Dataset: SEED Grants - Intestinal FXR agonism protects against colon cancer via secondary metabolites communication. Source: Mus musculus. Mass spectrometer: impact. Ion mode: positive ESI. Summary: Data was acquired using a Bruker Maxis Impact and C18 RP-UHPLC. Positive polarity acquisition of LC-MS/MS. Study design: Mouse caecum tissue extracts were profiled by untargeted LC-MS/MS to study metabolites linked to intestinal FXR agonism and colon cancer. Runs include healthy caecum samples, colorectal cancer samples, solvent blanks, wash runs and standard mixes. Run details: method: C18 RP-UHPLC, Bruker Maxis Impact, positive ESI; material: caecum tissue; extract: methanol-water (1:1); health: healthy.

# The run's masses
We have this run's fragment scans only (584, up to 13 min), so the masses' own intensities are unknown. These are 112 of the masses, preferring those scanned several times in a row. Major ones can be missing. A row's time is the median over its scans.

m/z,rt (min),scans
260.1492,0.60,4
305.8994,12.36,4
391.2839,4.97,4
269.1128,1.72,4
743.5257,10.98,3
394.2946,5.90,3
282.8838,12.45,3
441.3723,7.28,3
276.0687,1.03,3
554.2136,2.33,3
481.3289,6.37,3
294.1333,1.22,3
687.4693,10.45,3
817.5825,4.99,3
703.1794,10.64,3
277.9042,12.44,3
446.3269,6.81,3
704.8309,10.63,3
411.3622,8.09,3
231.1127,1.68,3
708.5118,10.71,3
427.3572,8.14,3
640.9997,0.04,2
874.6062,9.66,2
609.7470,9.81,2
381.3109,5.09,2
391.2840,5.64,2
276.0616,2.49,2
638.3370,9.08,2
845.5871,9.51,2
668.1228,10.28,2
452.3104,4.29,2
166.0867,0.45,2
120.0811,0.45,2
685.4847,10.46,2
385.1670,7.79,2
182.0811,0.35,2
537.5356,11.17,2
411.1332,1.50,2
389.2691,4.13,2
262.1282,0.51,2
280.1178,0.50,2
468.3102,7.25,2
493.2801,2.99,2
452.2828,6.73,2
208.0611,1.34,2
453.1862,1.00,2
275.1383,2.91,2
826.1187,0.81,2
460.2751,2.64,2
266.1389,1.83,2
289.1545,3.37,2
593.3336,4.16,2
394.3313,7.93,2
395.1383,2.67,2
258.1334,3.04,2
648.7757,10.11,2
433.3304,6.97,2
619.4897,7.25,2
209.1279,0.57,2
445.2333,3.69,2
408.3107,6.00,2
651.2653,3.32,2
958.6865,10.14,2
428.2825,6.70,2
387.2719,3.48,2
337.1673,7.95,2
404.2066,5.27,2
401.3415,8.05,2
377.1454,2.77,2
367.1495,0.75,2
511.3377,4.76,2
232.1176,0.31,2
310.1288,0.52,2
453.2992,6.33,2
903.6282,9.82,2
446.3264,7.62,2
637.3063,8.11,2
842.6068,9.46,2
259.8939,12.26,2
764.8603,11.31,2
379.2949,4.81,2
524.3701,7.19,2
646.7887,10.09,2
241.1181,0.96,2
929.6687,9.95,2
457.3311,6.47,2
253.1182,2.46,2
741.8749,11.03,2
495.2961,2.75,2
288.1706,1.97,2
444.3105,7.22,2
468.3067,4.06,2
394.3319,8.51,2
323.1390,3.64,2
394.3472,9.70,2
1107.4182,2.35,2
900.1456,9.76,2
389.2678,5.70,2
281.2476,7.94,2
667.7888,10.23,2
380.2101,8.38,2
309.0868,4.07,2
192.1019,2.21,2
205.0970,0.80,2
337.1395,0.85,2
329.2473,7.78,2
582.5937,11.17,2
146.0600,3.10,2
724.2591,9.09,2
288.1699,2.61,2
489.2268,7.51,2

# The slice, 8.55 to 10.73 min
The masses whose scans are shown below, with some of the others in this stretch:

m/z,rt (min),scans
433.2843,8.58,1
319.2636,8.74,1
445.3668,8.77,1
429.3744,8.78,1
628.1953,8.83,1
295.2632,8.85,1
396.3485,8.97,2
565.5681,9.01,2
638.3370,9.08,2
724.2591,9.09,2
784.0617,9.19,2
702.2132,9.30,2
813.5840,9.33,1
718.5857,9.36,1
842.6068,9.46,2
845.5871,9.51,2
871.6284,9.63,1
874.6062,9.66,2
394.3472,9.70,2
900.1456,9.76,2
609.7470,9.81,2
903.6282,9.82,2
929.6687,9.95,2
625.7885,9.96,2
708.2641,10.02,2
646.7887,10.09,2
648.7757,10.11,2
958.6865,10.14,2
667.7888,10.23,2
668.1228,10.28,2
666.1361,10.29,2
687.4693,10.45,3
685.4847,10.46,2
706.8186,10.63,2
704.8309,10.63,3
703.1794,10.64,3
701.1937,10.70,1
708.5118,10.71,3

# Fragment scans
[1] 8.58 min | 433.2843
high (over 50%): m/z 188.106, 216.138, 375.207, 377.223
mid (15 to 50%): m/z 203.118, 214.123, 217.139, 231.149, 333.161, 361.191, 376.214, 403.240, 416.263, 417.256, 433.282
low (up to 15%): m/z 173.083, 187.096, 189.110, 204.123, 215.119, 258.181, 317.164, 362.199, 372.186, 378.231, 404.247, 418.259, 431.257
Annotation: Losses from the precursor: C4H8 to 377.223. Assigned product ions: 377.223 C24H29N2O2+, 375.207 C24H27N2O2+, 231.149 C14H19N2O+, 216.138 C14H18NO+, 203.118 C12H15N2O+, 188.106 C12H14NO+. Likely CCOc1ccc2c(c1)C(C)=CC(C)(C)N2c1cc(OCC)cc2c1NC(C)(C)C=C2C (C28H36N2O2, [M+H]+). Likely class: Quinolines and derivatives.
Chance of each structure for C28H36N2O2 [M+H]+:
  CCOc1ccc2c(c1)C(C)=CC(C)(C)N2c1cc(OCC)cc2c1NC(C)(C)C=C2C: 0.70
  none of these: 0.30

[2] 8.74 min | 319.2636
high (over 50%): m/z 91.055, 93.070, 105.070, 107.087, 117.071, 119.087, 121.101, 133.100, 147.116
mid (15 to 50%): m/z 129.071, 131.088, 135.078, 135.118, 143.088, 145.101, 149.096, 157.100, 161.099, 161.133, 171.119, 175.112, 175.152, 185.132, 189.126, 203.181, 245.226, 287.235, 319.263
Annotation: Fragments with one fitting formula: 161.133 C12H17+, 121.101 C9H13+, 117.071 C9H9+, 105.070 C8H9+, 93.070 C7H9+.

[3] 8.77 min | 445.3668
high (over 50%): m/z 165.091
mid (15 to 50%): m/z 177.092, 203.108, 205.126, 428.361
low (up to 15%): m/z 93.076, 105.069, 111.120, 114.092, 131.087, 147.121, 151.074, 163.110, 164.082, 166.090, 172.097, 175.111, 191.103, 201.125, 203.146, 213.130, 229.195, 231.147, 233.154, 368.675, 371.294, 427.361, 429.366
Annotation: Fragment formulas: 371.294 C25H39O2+, 233.154 C15H21O2+, 229.195 C17H25+, 165.091 C10H13O2+, 105.069 C8H9+. Composition C29H49O3+; not identified further.

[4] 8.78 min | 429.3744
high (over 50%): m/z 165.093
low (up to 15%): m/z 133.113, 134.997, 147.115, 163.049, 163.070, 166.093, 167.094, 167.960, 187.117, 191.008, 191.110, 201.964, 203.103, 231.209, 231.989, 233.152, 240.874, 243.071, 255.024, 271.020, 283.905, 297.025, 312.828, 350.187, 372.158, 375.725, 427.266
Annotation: Best ion formula, uncertain: C29H49O2+. This scan alone may not settle the call. Much of the strong signal is not assigned to this ion.

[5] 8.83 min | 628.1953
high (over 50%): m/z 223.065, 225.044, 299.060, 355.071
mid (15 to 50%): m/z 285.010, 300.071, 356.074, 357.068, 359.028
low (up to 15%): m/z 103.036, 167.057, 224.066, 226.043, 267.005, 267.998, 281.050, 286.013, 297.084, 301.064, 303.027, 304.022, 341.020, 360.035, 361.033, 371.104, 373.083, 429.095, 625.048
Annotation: Reads as siloxane background ion.

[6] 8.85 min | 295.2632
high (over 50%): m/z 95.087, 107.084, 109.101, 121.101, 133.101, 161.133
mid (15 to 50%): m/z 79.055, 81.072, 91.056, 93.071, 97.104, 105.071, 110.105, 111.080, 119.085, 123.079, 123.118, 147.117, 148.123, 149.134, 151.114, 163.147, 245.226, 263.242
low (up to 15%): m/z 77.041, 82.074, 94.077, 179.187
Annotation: Assigned ions: 161.133 C12H17+, 133.101 C10H13+, 121.101 C9H13+, 119.085 C9H11+, 109.101 C8H13+, 105.071 C8H9+. Composition C19H35O2+; not identified further.

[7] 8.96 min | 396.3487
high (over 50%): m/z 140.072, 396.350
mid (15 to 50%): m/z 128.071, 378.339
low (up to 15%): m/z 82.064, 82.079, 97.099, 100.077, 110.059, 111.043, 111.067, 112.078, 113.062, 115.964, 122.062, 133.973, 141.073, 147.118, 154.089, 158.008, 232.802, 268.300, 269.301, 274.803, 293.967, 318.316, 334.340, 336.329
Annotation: Losses from the precursor: H2O to 378.339. Fragments with one fitting formula: 128.071 C6H10NO2+.

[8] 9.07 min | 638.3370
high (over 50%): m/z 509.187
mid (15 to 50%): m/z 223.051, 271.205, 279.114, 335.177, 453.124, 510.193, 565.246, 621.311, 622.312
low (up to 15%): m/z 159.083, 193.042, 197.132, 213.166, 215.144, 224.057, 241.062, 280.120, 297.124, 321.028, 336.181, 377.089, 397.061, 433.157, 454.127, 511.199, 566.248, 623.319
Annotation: Losses from the precursor: NH3 to 621.311. Tentatively CC(C)(C)c1ccc(OP2OCC3(CO2)COP(=O)(Oc2ccc(C(C)(C)C)cc2C(C)(C)C)OC3)c(C(C)(C)C)c1 (C33H50O7P2, [M+NH4]+).
Chance of each structure for C33H50O7P2 [M+NH4]+:
  CC(C)(C)c1ccc(OP2OCC3(CO2)COP(=O)(Oc2ccc(C(C)(C)C)cc2C(C)(C)C)OC3)c(C(C)(C)C)c1: 0.53
  none of these: 0.47

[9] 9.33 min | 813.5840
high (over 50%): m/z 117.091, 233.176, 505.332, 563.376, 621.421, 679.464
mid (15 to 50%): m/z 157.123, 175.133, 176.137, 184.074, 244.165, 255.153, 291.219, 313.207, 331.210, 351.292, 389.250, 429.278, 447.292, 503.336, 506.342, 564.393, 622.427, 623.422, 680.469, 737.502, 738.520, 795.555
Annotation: Fragments with one fitting formula: 157.123 C9H17O2+, 117.091 C6H13O2+.

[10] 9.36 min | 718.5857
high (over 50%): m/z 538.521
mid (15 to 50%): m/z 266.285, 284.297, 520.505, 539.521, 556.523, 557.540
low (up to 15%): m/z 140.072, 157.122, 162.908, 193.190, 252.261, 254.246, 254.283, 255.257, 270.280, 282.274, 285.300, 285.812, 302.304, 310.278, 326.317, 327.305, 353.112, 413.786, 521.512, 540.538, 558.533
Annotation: Losses from the precursor: C6H12O6 to 538.521. Probably HexCer 34:0;O3, C40H79NO9, as [M+H]+.

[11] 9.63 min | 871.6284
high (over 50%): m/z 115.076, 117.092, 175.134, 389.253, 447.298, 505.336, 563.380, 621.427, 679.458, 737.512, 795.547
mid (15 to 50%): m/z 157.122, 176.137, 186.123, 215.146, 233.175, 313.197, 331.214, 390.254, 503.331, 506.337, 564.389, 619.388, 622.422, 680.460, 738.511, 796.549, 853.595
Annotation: Fragments with one fitting formula: 117.092 C6H13O2+, 115.076 C6H11O2+.

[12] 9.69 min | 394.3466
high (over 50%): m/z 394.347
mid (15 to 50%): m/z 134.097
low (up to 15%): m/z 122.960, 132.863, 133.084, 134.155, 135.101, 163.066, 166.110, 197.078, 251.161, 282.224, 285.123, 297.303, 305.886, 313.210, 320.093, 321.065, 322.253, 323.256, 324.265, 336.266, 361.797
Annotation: Likely DODPA, CC(C)(C)CC(C)(C)c1ccc(Nc2ccc(C(C)(C)CC(C)(C)C)cc2)cc1 (C28H43N, [M+H]+). Likely class: Benzene and substituted derivatives. This scan alone may not settle the call.
Chance of each structure for C28H43N [M+H]+:
  DODPA, CC(C)(C)CC(C)(C)c1ccc(Nc2ccc(C(C)(C)CC(C)(C)C)cc2)cc1: 0.72
  CCC(C)CC(C)(C)c1ccc(Nc2ccc(C(C)(C)CC(C)(C)C)cc2)cc1: 0.05
  none of these: 0.23

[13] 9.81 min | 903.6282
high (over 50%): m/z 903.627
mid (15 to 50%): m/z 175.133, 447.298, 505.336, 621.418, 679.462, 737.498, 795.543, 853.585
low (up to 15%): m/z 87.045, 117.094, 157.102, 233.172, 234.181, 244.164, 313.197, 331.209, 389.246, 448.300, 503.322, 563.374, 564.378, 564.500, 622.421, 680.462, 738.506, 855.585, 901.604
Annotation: Fragments with one fitting formula: 157.102 C12H13+.

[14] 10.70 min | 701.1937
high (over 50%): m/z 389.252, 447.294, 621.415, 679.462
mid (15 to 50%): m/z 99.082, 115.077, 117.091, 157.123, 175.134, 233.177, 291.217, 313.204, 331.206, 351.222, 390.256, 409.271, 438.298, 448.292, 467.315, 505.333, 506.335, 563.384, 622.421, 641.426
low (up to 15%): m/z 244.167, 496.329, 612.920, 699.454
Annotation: Fragments with one fitting formula: 157.123 C9H17O2+, 117.091 C6H13O2+.

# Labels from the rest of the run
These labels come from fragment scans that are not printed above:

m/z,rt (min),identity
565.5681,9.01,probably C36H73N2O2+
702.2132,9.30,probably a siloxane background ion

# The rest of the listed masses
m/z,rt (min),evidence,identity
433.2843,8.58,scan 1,"likely CCOc1ccc2c(c1)C(C)=CC(C)(C)N2c1cc(OCC)cc2c1NC(C)(C)C=C2C, C28H36N2O2 [M+H]+, usually a lab contaminant"
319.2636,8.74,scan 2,unlabelled
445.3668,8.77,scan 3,probably C29H49O3+
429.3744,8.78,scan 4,tentatively C29H49O2+ (the spectrum may be mixed)
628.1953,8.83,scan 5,probably a siloxane background ion
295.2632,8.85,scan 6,probably C19H35O2+
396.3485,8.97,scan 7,unlabelled
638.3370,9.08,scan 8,"tentatively CC(C)(C)c1ccc(OP2OCC3(CO2)COP(=O)(Oc2ccc(C(C)(C)C)cc2C(C)(C)C)OC3)c(C(C)(C)C)c1, C33H50O7P2 [M+NH4]+, usually a lab contaminant"
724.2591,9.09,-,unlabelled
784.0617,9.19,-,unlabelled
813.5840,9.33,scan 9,unlabelled
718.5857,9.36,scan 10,"likely HexCer 34:0;O3, C40H79NO9 [M+H]+"
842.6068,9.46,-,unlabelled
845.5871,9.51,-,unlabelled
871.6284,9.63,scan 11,unlabelled
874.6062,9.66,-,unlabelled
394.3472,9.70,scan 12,"likely DODPA, C28H43N [M+H]+, usually a lab contaminant"
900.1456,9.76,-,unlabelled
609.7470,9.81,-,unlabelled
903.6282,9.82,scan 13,unlabelled
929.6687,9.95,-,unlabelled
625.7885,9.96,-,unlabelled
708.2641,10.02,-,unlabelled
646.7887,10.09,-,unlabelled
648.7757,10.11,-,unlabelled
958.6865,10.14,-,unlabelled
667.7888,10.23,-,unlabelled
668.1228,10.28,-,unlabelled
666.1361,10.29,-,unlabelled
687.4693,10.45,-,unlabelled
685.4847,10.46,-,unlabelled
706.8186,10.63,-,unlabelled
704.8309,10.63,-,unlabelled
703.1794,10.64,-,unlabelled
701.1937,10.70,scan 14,unlabelled
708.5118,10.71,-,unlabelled